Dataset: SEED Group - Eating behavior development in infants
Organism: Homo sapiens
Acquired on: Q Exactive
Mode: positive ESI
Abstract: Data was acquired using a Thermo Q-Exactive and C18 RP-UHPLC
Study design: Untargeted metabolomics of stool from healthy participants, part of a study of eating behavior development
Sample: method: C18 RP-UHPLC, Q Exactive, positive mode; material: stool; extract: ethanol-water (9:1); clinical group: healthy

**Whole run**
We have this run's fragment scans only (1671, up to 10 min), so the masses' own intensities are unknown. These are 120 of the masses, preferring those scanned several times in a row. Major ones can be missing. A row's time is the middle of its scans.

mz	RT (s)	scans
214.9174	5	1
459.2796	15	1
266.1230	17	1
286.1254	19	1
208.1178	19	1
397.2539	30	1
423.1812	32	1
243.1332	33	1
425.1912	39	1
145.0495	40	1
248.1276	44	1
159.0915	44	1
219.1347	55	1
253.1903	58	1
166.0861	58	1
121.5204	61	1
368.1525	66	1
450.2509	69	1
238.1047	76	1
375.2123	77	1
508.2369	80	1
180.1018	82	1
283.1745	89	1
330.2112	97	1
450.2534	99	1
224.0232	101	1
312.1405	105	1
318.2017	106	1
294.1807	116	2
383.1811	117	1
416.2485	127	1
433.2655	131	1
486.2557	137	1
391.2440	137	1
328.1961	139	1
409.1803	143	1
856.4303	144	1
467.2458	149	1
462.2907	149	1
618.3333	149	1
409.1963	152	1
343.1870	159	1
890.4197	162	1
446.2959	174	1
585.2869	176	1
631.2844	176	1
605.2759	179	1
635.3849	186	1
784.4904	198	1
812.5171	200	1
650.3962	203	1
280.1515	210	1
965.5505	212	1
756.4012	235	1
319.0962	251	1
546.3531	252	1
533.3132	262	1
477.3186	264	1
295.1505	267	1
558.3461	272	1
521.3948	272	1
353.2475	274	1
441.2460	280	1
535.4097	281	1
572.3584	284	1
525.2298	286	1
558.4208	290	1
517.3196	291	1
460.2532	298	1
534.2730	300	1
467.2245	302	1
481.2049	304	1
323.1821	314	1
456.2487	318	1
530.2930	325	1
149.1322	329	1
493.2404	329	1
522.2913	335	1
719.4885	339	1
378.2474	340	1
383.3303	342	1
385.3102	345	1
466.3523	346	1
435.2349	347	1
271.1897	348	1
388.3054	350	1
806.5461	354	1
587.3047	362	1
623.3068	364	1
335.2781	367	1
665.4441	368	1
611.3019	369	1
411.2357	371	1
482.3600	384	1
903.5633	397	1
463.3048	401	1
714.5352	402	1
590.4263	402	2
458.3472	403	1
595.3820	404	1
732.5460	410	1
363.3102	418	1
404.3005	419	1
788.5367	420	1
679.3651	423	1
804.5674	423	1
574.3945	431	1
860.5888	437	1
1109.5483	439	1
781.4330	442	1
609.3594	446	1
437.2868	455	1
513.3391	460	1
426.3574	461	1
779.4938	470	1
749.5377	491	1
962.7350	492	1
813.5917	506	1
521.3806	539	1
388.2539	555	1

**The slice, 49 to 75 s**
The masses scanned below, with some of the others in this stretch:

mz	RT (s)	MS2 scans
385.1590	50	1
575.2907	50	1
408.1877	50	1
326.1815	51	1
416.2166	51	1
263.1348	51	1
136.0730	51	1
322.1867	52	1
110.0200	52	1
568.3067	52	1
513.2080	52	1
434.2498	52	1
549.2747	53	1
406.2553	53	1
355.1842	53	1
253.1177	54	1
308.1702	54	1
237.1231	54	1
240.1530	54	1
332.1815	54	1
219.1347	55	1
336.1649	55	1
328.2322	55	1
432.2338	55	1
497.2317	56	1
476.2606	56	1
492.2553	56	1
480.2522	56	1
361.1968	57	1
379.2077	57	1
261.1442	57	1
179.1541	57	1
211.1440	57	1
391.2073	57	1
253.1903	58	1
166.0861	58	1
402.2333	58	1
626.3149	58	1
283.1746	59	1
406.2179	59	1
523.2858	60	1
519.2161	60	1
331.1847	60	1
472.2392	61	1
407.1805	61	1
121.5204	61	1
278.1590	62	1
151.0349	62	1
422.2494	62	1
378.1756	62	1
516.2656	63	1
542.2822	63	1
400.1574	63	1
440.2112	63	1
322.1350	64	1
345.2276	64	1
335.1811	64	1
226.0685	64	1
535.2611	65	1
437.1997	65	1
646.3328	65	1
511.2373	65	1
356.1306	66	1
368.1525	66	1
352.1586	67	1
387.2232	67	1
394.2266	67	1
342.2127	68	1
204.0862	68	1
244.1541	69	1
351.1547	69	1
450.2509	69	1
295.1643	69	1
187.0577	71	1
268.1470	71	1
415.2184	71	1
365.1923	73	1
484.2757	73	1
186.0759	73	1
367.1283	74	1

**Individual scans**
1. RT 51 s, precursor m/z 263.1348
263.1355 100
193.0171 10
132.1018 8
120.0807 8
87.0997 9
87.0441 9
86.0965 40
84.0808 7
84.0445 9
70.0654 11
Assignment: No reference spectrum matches. Formula candidates: C9H19N4O5+, score 0.56. If right, neutral C9H18N4O5, [M+H]+. If C9H19N4O5+: assigned ions: 132.1018 C6H14NO2+, 120.0807 C8H10N+, 87.0441 C4H7O2+, 86.0965 C5H12N+, 84.0808 C5H10N+, 84.0445 C4H6NO+, 70.0654 C4H8N+.

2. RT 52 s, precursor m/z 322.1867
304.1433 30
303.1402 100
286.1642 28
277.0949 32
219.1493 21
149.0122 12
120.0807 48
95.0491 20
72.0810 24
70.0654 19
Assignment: Ion formula probably C15H24N5O3+. Another ion of the same compound would help confirm this.

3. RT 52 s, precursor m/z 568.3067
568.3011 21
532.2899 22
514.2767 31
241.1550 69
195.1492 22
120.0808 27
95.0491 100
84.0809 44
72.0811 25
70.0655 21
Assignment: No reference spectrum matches. No confident formula. Mass differences fit 3 H2O to 514.2767. Small ions: 120.0808 C8H10N+, 95.0491 C6H7O+, 84.0809 C5H10N+, 72.0811 C4H10N+, 70.0655 C4H8N+. Often a marker: 120.0808 (phenylalanine immonium), 84.0809 (lysine or pipecolate immonium), 70.0655 (proline immonium); isomers are possible.

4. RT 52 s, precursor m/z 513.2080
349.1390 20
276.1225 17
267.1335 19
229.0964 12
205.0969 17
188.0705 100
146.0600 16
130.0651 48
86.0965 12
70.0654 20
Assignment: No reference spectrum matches. Formula candidates: C23H33N2O11+, score 0.58. If right, neutral C23H32N2O11, [M+H]+. If C23H33N2O11+: peaks explained: 349.1390 C17H21N2O6+, 276.1225 C15H18NO4+, 267.1335 C13H19N2O4+, 229.0964 C13H13N2O2+, 205.0969 C11H13N2O2+, 188.0705 C11H10NO2+, 146.0600 C9H8NO+, 130.0651 C9H8N+, 86.0965 C5H12N+, 70.0654 C4H8N+.

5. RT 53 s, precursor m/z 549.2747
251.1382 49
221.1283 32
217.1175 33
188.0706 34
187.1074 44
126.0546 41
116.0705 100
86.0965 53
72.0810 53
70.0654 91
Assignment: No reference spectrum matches. No confident formula. Small ions: 116.0705 C5H10NO2+, 86.0965 C5H12N+, 72.0810 C4H10N+, 70.0654 C4H8N+. Often a marker: 86.0965 (leucine or isoleucine immonium), 70.0654 (proline immonium); isomers are possible.

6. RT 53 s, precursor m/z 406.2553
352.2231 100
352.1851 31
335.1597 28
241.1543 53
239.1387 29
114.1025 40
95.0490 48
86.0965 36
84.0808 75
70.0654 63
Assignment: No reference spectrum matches. No confident formula. Mass differences fit 3 H2O to 352.2231. Small ions: 114.1025 C5H12N3+, 95.0490 C6H7O+, 86.0965 C5H12N+, 84.0808 C5H10N+, 70.0654 C4H8N+. Often a marker: 86.0965 (leucine or isoleucine immonium), 84.0808 (lysine or pipecolate immonium), 70.0654 (proline immonium); isomers are possible.

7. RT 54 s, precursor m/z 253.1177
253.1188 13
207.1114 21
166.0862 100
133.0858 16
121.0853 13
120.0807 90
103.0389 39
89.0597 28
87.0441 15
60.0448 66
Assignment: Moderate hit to Ser-phe, c1ccc(CC(NC(=O)C(N)CO)C(=O)O)cc1; C12H16N2O4 as [M+H]+. The formula is firmer than the structure. Class: Organic acids and derivatives > Carboxylic acids and derivatives.
Peak formulas, by exact mass:
- 253.1188 C12H17N2O4+ precursor
- 166.0862 C9H12NO2+ (loss of C3H5NO2)
- 120.0807 C8H10N+ (loss of C4H7NO4)
- 60.0448 C2H6NO+ (loss of C10H11NO3)

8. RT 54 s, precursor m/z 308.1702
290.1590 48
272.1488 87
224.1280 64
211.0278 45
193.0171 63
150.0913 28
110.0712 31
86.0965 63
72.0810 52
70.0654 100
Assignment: Ion formula probably C13H26NO7+.
Peak formulas, by exact mass:
- 290.1590 C13H24NO6+ (loss of H2O)
- 272.1488 C13H22NO5+ (loss of 2 H2O)
- 224.1280 C12H18NO3+
- 150.0913 C9H12NO+
- 86.0965 C5H12N+
- 72.0810 C4H10N+
- 70.0654 C4H8N+

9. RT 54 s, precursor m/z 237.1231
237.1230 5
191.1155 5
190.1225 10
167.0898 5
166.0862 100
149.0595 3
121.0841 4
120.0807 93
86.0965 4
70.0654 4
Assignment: Ion C12H17N2O3+, likely [M+H]+ of C12H16N2O3; structure open. Class: Carboxylic acids and derivatives.
Structure candidates for C12H16N2O3 [M+H]+, most likely first:
- Ala-phe, CC(N)C(=O)NC(Cc1ccccc1)C(=O)O (0.30)
- something else (0.70)
Peak formulas, by exact mass:
- 237.1230 C12H17N2O3+ precursor
- 166.0862 C9H12NO2+ (loss of C3H5NO)
- 120.0807 C8H10N+ (loss of C4H7NO3)
- 70.0654 C4H8N+ (loss of C8H9NO3)

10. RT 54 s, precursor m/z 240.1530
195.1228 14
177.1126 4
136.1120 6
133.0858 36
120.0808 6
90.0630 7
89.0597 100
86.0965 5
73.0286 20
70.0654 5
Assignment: Tentatively pentaethylene glycol, OCCOCCOCCOCCOCCO (C10H22O6, [M+H]+). What was isolated is the M+1 isotope of that ion.

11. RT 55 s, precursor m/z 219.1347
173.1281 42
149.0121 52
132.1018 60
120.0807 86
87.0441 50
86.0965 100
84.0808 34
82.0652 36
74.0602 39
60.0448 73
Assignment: Ion C9H19N2O4+, likely [M+H]+ of C9H18N2O4; structure open. Class: Carboxylic acids and derivatives.
Structure candidates for C9H18N2O4 [M+H]+, most likely first:
- Serylleucine, CC(C)CC(NC(=O)C(N)CO)C(=O)O (0.22)
- Ser-Ile, CCC(C)C(NC(=O)C(N)CO)C(=O)O (0.06)
- something else (0.72)
Peak formulas, by exact mass:
- 173.1281 C8H17N2O2+ (loss of CH2O2)
- 132.1018 C6H14NO2+ (loss of C3H5NO2)
- 120.0807 C8H10N+
- 87.0441 C4H7O2+ (loss of C5H12N2O2)
- 86.0965 C5H12N+ (loss of C4H7NO4)
- 84.0808 C5H10N+ (loss of C4H9NO4)
- 82.0652 C5H8N+ (loss of C4H11NO4)
- 74.0602 C3H8NO+ (loss of C6H11NO3)
- 60.0448 C2H6NO+ (loss of C7H13NO3)

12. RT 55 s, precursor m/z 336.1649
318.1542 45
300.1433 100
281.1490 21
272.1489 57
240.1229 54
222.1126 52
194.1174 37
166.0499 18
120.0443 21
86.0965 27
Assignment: Ion C14H26NO8+, likely [M+H]+ of C14H25NO8; structure open.
Peak formulas, by exact mass:
- 318.1542 C14H24NO7+ (loss of H2O)
- 300.1433 C14H22NO6+ (loss of 2 H2O)
- 272.1489 C13H22NO5+ (loss of CH2O2 + H2O)
- 240.1229 C12H18NO4+
- 222.1126 C12H16NO3+
- 194.1174 C11H16NO2+
- 166.0499 C8H8NO3+
- 120.0443 C7H6NO+
- 86.0965 C5H12N+

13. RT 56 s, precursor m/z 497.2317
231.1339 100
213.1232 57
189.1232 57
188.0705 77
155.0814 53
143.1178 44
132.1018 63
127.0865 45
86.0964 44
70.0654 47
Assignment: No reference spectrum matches. Formula candidates: C24H37N2O7S+, score 0.38. Small ions: 155.0814 C7H11N2O2+, 143.1178 C7H15N2O+, 132.1018 C6H14NO2+, 127.0865 C6H11N2O+, 86.0964 C5H12N+, 70.0654 C4H8N+. Often a marker: 86.0964 (leucine or isoleucine immonium), 70.0654 (proline immonium); isomers are possible.

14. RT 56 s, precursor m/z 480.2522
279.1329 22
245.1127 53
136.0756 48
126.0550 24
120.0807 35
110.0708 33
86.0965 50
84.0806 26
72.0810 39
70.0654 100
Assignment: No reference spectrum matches. Formula candidates: C24H38N3O5S+, score 0.10. Small ions: 136.0756 C8H10NO+, 126.0550 C6H8NO2+, 120.0807 C8H10N+, 110.0708 C5H8N3+, 86.0965 C5H12N+, 84.0806 C5H10N+, 72.0810 C4H10N+, 70.0654 C4H8N+. Often a marker: 136.0756 (tyrosine immonium), 120.0807 (phenylalanine immonium), 110.0708 (histidine immonium); isomers are possible.

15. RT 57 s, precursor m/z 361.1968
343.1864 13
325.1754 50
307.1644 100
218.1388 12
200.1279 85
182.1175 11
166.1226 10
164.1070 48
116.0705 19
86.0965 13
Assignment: Ion C16H29N2O7+, likely [M+H]+ of C16H28N2O7; structure open. Class: Carboxylic acids and derivatives.
Peak formulas, by exact mass:
- 343.1864 C16H27N2O6+ (loss of H2O)
- 325.1754 C16H25N2O5+ (loss of 2 H2O)
- 307.1644 C16H23N2O4+ (loss of 3 H2O)
- 218.1388 C10H20NO4+ (loss of C6H9NO3)
- 200.1279 C10H18NO3+ (loss of C6H11NO4)
- 182.1175 C10H16NO2+ (loss of C6H13NO5)
- 166.1226 C10H16NO+ (loss of C6H13NO6)
- 164.1070 C10H14NO+ (loss of C6H15NO6)
- 116.0705 C5H10NO2+
- 86.0965 C5H12N+

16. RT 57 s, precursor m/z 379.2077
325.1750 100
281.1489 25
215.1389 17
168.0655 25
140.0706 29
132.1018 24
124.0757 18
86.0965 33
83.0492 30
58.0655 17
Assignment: Ion formula probably C16H31N2O8+. Another ion of the same compound would help confirm this.
Peak formulas, by exact mass:
- 325.1750 C16H25N2O5+ (loss of 3 H2O)
- 281.1489 C14H21N2O4+
- 215.1389 C10H19N2O3+ (loss of C6H12O5)
- 168.0655 C8H10NO3+
- 140.0706 C7H10NO2+
- 132.1018 C6H14NO2+
- 124.0757 C7H10NO+
- 86.0965 C5H12N+
- 83.0492 C5H7O+
- 58.0655 C3H8N+

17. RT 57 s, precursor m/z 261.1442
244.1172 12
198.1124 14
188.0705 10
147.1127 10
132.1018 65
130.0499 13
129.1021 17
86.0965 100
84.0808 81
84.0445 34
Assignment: Level 3: C11H20N2O5 | [M+H]+ | gamma-Glutamylleucine or isomer | CC(C)CC(NC(=O)CCC(N)C(=O)O)C(=O)O. Compound class: Organic acids and derivatives > Carboxylic acids and derivatives.
Peak formulas, by exact mass:
- 244.1172 C11H18NO5+ (loss of NH3)
- 198.1124 C10H16NO3+ (loss of CH5NO2)
- 132.1018 C6H14NO2+ (loss of C5H7NO3)
- 130.0499 C5H8NO3+ (loss of C6H13NO2)
- 86.0965 C5H12N+ (loss of C6H9NO5)
- 84.0445 C4H6NO+ (loss of C7H15NO4)

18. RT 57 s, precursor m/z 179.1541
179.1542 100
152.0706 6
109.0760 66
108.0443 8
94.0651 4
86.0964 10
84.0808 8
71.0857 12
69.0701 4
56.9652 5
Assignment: The ion is C11H19N2+.
Peak formulas, by exact mass:
- 179.1542 C11H19N2+ precursor
- 109.0760 C6H9N2+ (loss of C5H10)
- 94.0651 C6H8N+ (loss of C5H11N)
- 86.0964 C5H12N+ (loss of C6H7N)
- 84.0808 C5H10N+ (loss of C6H9N)
- 71.0857 C5H11+ (loss of C6H8N2)
- 69.0701 C5H9+ (loss of C6H10N2)

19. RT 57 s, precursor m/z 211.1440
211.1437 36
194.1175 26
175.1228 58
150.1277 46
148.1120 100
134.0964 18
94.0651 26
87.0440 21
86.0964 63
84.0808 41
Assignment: The ion is C11H19N2O2+.
Peak formulas, by exact mass:
- 211.1437 C11H19N2O2+ precursor
- 194.1175 C11H16NO2+ (loss of NH3)
- 175.1228 C11H15N2+ (loss of 2 H2O)
- 150.1277 C10H16N+ (loss of CH3NO2)
- 148.1120 C10H14N+ (loss of CH5NO2)
- 134.0964 C9H12N+ (loss of C2H7NO2)
- 94.0651 C6H8N+ (loss of C5H11NO2)
- 87.0440 C4H7O2+ (loss of C7H12N2)
- 86.0964 C5H12N+ (loss of C6H7NO2)
- 84.0808 C5H10N+ (loss of C6H9NO2)

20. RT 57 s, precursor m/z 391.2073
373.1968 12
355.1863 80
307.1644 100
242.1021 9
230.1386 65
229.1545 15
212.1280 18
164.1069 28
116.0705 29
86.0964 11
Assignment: Ion C17H31N2O8+, likely [M+H]+ of C17H30N2O8; structure open. Class: Carboxylic acids and derivatives.
Structure candidates for C17H30N2O8 [M+H]+, most likely first:
- CC(C)CC(NCC(=O)C(O)C(O)C(O)CO)C(=O)N1CCCC1C(=O)O (in silico) (0.15)
- something else (0.85)
Peak formulas, by exact mass:
- 373.1968 C17H29N2O7+ (loss of H2O)
- 355.1863 C17H27N2O6+ (loss of 2 H2O)
- 307.1644 C16H23N2O4+
- 242.1021 C11H16NO5+ (loss of C6H15NO3)
- 230.1386 C11H20NO4+ (loss of C6H11NO4)
- 229.1545 C11H21N2O3+ (loss of C6H10O5)
- 212.1280 C11H18NO3+ (loss of C6H13NO5)
- 164.1069 C10H14NO+
- 116.0705 C5H10NO2+
- 86.0964 C5H12N+

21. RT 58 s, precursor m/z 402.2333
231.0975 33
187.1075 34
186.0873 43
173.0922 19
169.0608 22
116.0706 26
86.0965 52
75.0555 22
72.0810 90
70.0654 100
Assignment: Ion formula probably C17H32N5O6+. A better scan would help confirm this.
Peak formulas, by exact mass:
- 231.0975 C9H15N2O5+ (loss of C8H17N3O)
- 187.1075 C8H15N2O3+
- 186.0873 C7H12N3O3+
- 173.0922 C7H13N2O3+
- 169.0608 C7H9N2O3+
- 116.0706 C5H10NO2+
- 86.0965 C5H12N+
- 75.0555 C2H7N2O+
- 72.0810 C4H10N+
- 70.0654 C4H8N+

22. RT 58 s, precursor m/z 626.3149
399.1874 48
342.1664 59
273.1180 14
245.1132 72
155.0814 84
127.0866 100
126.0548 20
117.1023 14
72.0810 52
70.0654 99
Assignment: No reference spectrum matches. No confident formula. Small ions: 155.0814 C7H11N2O2+, 127.0866 C6H11N2O+, 117.1023 C5H13N2O+, 72.0810 C4H10N+, 70.0654 C4H8N+. Often a marker: 70.0654 (proline immonium); isomers are possible.

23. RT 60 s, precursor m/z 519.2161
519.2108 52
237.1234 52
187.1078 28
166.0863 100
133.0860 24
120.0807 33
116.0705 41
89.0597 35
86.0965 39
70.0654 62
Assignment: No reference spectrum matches. Formula candidates: C22H35N2O12+, score 0.20. Small ions: 120.0807 C8H10N+, 116.0705 C5H10NO2+, 89.0597 C4H9O2+, 86.0965 C5H12N+, 70.0654 C4H8N+. Often a marker: 120.0807 (phenylalanine immonium), 89.0597 (polyethylene glycol unit), 86.0965 (leucine or isoleucine immonium); isomers are possible.

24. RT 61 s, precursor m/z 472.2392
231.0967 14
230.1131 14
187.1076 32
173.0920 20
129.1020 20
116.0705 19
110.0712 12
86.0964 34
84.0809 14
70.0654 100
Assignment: Ion C20H34N5O8+, likely [M+H]+ of C20H33N5O8; structure open.
Peak formulas, by exact mass:
- 231.0967 C9H15N2O5+
- 230.1131 C9H16N3O4+
- 187.1076 C8H15N2O3+
- 173.0920 C7H13N2O3+
- 129.1020 C6H13N2O+
- 116.0705 C5H10NO2+
- 110.0712 C5H8N3+
- 86.0964 C5H12N+
- 84.0809 C5H10N+
- 70.0654 C4H8N+

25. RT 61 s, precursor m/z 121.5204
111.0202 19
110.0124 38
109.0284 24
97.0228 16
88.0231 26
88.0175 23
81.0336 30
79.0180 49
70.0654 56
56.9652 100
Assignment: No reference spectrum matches. No confident formula.

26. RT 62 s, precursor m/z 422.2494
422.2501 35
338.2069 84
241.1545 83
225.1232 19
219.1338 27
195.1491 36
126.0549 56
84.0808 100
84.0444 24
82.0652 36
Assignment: Ion C18H36N3O8+, likely [M+H]+ of C18H35N3O8; structure open. Class: Carboxylic acids and derivatives.
Peak formulas, by exact mass:
- 422.2501 C18H36N3O8+ precursor
- 338.2069 C17H28N3O4+
- 241.1545 C12H21N2O3+ (loss of C6H15NO5)
- 225.1232 C11H17N2O3+
- 219.1338 C9H19N2O4+
- 195.1491 C11H19N2O+
- 126.0549 C6H8NO2+
- 84.0808 C5H10N+
- 84.0444 C4H6NO+
- 82.0652 C5H8N+

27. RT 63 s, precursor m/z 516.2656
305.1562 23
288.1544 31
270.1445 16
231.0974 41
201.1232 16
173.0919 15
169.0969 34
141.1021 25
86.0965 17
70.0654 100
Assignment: Ion C22H38N5O9+, likely [M+H]+ of C22H37N5O9; structure open. Class: Polypeptides.
Structure candidates for C22H37N5O9 [M+H]+, most likely first:
- CC(C)CC(NC(=O)C(N)CC(=O)O)C(=O)N1CCCC1C(=O)NC(C)C(=O)NC(C(=O)O)C(C)O (in silico) (0.06)
- CCC(C)C(NC(=O)C(N)CC(=O)O)C(=O)N1CCCC1C(=O)NC(C)C(=O)NC(C(=O)O)C(C)O (in silico) (0.05)
- something else (0.89)
Peak formulas, by exact mass:
- 288.1544 C12H22N3O5+
- 270.1445 C12H20N3O4+
- 231.0974 C9H15N2O5+
- 201.1232 C9H17N2O3+
- 173.0919 C7H13N2O3+
- 169.0969 C8H13N2O2+
- 141.1021 C7H13N2O+
- 86.0965 C5H12N+
- 70.0654 C4H8N+

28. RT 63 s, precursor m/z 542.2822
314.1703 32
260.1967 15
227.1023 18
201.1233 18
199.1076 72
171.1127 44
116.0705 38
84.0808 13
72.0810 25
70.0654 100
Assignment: Ion C24H40N5O9+, likely [M+H]+ of C24H39N5O9; structure open.
Peak formulas, by exact mass:
- 314.1703 C14H24N3O5+
- 260.1967 C12H26N3O3+
- 227.1023 C10H15N2O4+
- 201.1233 C9H17N2O3+
- 199.1076 C9H15N2O3+
- 171.1127 C8H15N2O2+
- 116.0705 C5H10NO2+
- 84.0808 C5H10N+
- 72.0810 C4H10N+
- 70.0654 C4H8N+

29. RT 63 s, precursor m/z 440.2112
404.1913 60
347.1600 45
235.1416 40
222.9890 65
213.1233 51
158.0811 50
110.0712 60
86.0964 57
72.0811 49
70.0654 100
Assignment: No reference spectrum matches. No confident formula. Mass differences fit 2 H2O to 404.1913. Small ions: 158.0811 C7H12NO3+, 110.0712 C5H8N3+, 86.0964 C5H12N+, 72.0811 C4H10N+, 70.0654 C4H8N+. Often a marker: 110.0712 (histidine immonium), 86.0964 (leucine or isoleucine immonium), 70.0654 (proline immonium); isomers are possible.

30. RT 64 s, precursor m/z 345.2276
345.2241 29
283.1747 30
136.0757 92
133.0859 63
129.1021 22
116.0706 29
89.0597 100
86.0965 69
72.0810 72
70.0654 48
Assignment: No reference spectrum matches. No confident formula. Small ions: 136.0757 C8H10NO+, 129.1021 C6H13N2O+, 116.0706 C5H10NO2+, 89.0597 C4H9O2+, 86.0965 C5H12N+, 72.0810 C4H10N+, 70.0654 C4H8N+. Often a marker: 136.0757 (tyrosine immonium), 89.0597 (polyethylene glycol unit), 86.0965 (leucine or isoleucine immonium); isomers are possible.

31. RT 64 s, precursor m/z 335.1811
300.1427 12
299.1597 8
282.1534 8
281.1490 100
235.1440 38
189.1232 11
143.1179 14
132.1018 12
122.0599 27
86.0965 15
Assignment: Precursor ion composition C14H27N2O7+; no structure assigned.
Peak formulas, by exact mass:
- 300.1427 C14H22NO6+ (loss of H2O + NH3)
- 299.1597 C14H23N2O5+ (loss of 2 H2O)
- 281.1490 C14H21N2O4+ (loss of 3 H2O)
- 235.1440 C13H19N2O2+
- 189.1232 C8H17N2O3+ (loss of C6H10O4)
- 143.1179 C7H15N2O+ (loss of C7H12O6)
- 132.1018 C6H14NO2+
- 122.0599 C7H8NO+
- 86.0965 C5H12N+

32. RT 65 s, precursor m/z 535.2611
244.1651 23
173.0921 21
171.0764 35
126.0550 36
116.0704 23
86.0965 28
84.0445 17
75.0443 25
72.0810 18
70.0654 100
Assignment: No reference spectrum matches. Formula candidates: C22H39N4O11+, score 0.21. Small ions: 173.0921 C7H13N2O3+, 171.0764 C7H11N2O3+, 126.0550 C6H8NO2+, 116.0704 C5H10NO2+, 86.0965 C5H12N+, 84.0445 C4H6NO+, 75.0443 C3H7O2+, 72.0810 C4H10N+, 70.0654 C4H8N+. Often a marker: 86.0965 (leucine or isoleucine immonium), 84.0445 (glutamate or glutamine fragment), 70.0654 (proline immonium); isomers are possible.

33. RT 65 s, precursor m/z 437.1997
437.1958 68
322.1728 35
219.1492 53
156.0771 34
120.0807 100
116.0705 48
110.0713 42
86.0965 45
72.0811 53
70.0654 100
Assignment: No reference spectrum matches. No confident formula. Small ions: 120.0807 C8H10N+, 116.0705 C5H10NO2+, 110.0713 C5H8N3+, 86.0965 C5H12N+, 72.0811 C4H10N+, 70.0654 C4H8N+. Often a marker: 120.0807 (phenylalanine immonium), 110.0713 (histidine immonium), 86.0965 (leucine or isoleucine immonium); isomers are possible.

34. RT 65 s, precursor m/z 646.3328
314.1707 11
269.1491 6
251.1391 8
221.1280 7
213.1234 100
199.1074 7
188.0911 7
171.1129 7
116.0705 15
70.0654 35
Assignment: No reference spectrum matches. Formula candidates: C33H48N3O10+, score 0.18. Small ions: 171.1129 C8H15N2O2+, 116.0705 C5H10NO2+, 70.0654 C4H8N+. Often a marker: 70.0654 (proline immonium); isomers are possible.

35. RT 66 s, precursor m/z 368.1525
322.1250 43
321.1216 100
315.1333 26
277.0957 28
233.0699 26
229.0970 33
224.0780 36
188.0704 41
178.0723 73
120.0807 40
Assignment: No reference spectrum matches. No confident formula. Small ions: 120.0807 C8H10N+. Often a marker: 120.0807 (phenylalanine immonium); isomers are possible.

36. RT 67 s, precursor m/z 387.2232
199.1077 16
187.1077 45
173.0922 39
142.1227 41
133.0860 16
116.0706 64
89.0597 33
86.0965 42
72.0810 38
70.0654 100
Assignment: Ion C17H31N4O6+, likely [M+H]+ of C17H30N4O6; structure open.
Peak formulas, by exact mass:
- 199.1077 C9H15N2O3+ (loss of C8H16N2O3)
- 187.1077 C8H15N2O3+
- 173.0922 C7H13N2O3+
- 142.1227 C8H16NO+
- 116.0706 C5H10NO2+
- 89.0597 C4H9O2+
- 86.0965 C5H12N+
- 72.0810 C4H10N+
- 70.0654 C4H8N+

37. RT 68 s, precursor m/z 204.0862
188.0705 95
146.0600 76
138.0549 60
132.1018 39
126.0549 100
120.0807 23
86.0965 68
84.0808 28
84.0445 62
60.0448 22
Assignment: The ion is C8H14NO5+.
Peak formulas, by exact mass:
- 138.0549 C7H8NO2+
- 132.1018 C6H14NO2+ (loss of C2O3)
- 126.0549 C6H8NO2+ (loss of C2H6O3)
- 86.0965 C5H12N+ (loss of C3H2O5)
- 84.0808 C5H10N+ (loss of C3H4O5)
- 84.0445 C4H6NO+ (loss of C4H8O4)
- 60.0448 C2H6NO+ (loss of C6H8O4)

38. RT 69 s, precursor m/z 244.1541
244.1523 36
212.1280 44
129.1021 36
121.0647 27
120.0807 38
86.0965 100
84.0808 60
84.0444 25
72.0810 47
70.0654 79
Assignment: The ion is C12H22NO4+. Class: Carboxylic acids and derivatives.
Peak formulas, by exact mass:
- 244.1523 C12H22NO4+ precursor
- 212.1280 C11H18NO3+ (loss of CH4O)
- 121.0647 C8H9O+
- 120.0807 C8H10N+
- 86.0965 C5H12N+ (loss of C7H10O4)
- 84.0808 C5H10N+ (loss of C7H12O4)
- 84.0444 C4H6NO+ (loss of C8H16O3)
- 72.0810 C4H10N+ (loss of C8H12O4)
- 70.0654 C4H8N+ (loss of C8H14O4)

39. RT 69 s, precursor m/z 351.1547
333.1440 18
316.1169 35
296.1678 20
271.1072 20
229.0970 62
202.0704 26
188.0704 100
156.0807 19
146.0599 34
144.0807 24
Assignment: Ion C17H23N2O6+, likely [M+H]+ of C17H22N2O6; structure open.
Peak formulas, by exact mass:
- 333.1440 C17H21N2O5+ (loss of H2O)
- 316.1169 C17H18NO5+ (loss of H2O + NH3)
- 271.1072 C15H15N2O3+
- 229.0970 C13H13N2O2+ (loss of C4H10O4)
- 202.0704 C8H12NO5+ (loss of C9H11NO)
- 188.0704 C11H10NO2+ (loss of C6H13NO4)
- 156.0807 C11H10N+ (loss of C6H13NO6)
- 146.0599 C9H8NO+
- 144.0807 C10H10N+

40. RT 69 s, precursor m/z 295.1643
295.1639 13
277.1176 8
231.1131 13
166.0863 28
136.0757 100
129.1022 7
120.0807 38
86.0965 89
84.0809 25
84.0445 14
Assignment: C15H22N2O4, [M+H]+: H-Tyr-Leu-OH or an isomer (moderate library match). CC(C)CC(NC(=O)C(N)Cc1ccc(O)cc1)C(=O)O. (Carboxylic acids and derivatives).
Peak formulas, by exact mass:
- 295.1639 C15H23N2O4+ precursor
- 166.0863 C9H12NO2+ (loss of C6H11NO2)
- 136.0757 C8H10NO+ (loss of C7H13NO3)
- 129.1022 C6H13N2O+ (loss of C9H10O3)
- 120.0807 C8H10N+ (loss of C7H13NO4)
- 86.0965 C5H12N+
- 84.0809 C5H10N+
- 84.0445 C4H6NO+

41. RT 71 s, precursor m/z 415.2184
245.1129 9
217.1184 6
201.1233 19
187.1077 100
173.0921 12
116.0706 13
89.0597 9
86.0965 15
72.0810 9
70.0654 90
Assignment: Ion C18H31N4O7+, likely [M+H]+ of C18H30N4O7; structure open.
Peak formulas, by exact mass:
- 245.1129 C10H17N2O5+ (loss of C8H14N2O2)
- 217.1184 C9H17N2O4+ (loss of C9H14N2O3)
- 201.1233 C9H17N2O3+
- 187.1077 C8H15N2O3+
- 173.0921 C7H13N2O3+
- 116.0706 C5H10NO2+
- 89.0597 C4H9O2+
- 86.0965 C5H12N+
- 72.0810 C4H10N+
- 70.0654 C4H8N+

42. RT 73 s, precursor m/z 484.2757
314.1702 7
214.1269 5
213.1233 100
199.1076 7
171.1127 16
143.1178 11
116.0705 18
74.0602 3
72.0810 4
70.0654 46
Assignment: Ion C22H38N5O7+, likely [M+H]+ of C22H37N5O7; structure open. Class: Polypeptides.
Structure candidates for C22H37N5O7 [M+H]+, most likely first:
- CC(N)C(=O)NC(C(=O)NC(C(=O)N1CCCC1C(=O)N1CCCC1C(=O)O)C(C)O)C(C)C (in silico) (0.16)
- something else (0.84)
Peak formulas, by exact mass:
- 314.1702 C14H24N3O5+ (loss of C8H14N2O2)
- 213.1233 C10H17N2O3+
- 199.1076 C9H15N2O3+
- 171.1127 C8H15N2O2+
- 143.1178 C7H15N2O+
- 116.0705 C5H10NO2+
- 72.0810 C4H10N+
- 70.0654 C4H8N+

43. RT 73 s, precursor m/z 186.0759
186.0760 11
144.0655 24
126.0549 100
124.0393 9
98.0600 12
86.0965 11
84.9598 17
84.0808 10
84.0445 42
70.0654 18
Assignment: The ion is C8H12NO4+.
Structure candidates, most likely first:
- CC(=O)NC1C2OCC(O2)C(O)C1O as [M+H-H2O]+ (0.06)
- N-acetylglucosamine, CC(=O)NC1C(O)OC(CO)C(O)C1O as [M+H-2H2O]+ (0.05)
- CC(=O)NC1=CC(O)C(CO)OC1O as [M+H-H2O]+ (0.03)
- something else (0.86)
Peak formulas, by exact mass:
- 186.0760 C8H12NO4+ precursor
- 144.0655 C6H10NO3+ (loss of C2H2O)
- 126.0549 C6H8NO2+ (loss of C2H4O2)
- 124.0393 C6H6NO2+ (loss of C2H6O2)
- 98.0600 C5H8NO+ (loss of C3H4O3)
- 86.0965 C5H12N+ (loss of C3O4)
- 84.0808 C5H10N+ (loss of C3H2O4)
- 84.0445 C4H6NO+ (loss of C4H6O3)
- 70.0654 C4H8N+ (loss of C4H4O4)

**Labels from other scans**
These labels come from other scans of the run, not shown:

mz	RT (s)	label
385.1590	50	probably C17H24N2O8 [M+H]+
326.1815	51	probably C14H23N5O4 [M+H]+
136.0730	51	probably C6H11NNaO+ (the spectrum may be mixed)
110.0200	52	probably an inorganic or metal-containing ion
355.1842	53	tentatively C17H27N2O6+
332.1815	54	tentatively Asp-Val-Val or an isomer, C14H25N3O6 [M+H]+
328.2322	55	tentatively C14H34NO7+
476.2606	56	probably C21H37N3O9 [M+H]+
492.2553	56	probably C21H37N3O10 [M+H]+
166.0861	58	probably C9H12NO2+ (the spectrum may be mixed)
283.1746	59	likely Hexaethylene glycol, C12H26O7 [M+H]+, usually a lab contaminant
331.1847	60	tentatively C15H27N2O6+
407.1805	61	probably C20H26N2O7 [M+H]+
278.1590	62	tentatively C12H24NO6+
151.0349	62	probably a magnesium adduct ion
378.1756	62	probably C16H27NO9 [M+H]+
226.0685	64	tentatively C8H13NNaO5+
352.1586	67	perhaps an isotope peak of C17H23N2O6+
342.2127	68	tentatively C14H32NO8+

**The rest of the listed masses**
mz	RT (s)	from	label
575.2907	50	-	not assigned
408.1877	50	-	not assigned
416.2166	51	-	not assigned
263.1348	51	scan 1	not assigned
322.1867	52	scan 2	tentatively C15H24N5O3+
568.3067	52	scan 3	not assigned
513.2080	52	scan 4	not assigned
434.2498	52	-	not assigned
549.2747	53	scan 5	not assigned
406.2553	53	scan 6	not assigned
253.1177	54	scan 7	tentatively Ser-phe or an isomer, C12H16N2O4 [M+H]+
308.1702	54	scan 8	tentatively C13H26NO7+
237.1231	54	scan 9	probably C12H16N2O3 [M+H]+
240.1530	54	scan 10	perhaps an isotope peak of C10H23O6+
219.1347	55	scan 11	probably C9H18N2O4 [M+H]+
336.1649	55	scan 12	probably C14H25NO8 [M+H]+
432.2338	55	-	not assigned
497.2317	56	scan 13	not assigned
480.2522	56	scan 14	not assigned
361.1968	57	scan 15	probably C16H28N2O7 [M+H]+
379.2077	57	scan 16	tentatively C16H31N2O8+
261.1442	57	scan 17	tentatively gamma-Glutamylleucine or an isomer, C11H20N2O5 [M+H]+
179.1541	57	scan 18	C11H19N2+
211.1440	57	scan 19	C11H19N2O2+
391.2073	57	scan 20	probably C17H30N2O8 [M+H]+
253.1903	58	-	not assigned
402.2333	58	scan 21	tentatively C17H32N5O6+
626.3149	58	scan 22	not assigned
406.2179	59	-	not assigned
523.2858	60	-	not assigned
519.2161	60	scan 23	not assigned
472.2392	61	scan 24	probably C20H33N5O8 [M+H]+
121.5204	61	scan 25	not assigned
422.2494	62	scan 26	probably C18H35N3O8 [M+H]+
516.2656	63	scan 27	probably C22H37N5O9 [M+H]+
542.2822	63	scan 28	probably C24H39N5O9 [M+H]+
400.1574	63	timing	probably [M+Na]+ of the molecule that gives 378.1756 (C16H27NO9)
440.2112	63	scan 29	not assigned
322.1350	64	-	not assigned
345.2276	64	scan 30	not assigned
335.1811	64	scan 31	C14H27N2O7+
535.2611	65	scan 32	not assigned
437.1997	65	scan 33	not assigned
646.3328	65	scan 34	not assigned
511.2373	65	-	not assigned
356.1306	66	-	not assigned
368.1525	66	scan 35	not assigned
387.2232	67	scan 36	probably C17H30N4O6 [M+H]+
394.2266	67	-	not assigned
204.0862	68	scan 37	C8H14NO5+
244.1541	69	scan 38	C12H22NO4+
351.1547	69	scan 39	probably C17H22N2O6 [M+H]+
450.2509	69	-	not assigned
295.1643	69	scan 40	tentatively H-Tyr-Leu-OH or an isomer, C15H22N2O4 [M+H]+
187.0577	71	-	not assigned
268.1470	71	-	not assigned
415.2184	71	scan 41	probably C18H30N4O7 [M+H]+
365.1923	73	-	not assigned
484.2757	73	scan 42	probably C22H37N5O7 [M+H]+
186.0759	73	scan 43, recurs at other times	C8H12NO4+ (perhaps background, or a peak's tail)
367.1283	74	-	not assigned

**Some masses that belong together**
- At 62 s, 2 masses probably come from one molecule, C16H27NO9: 378.1756 [M+H]+ and 400.1574 [M+Na]+.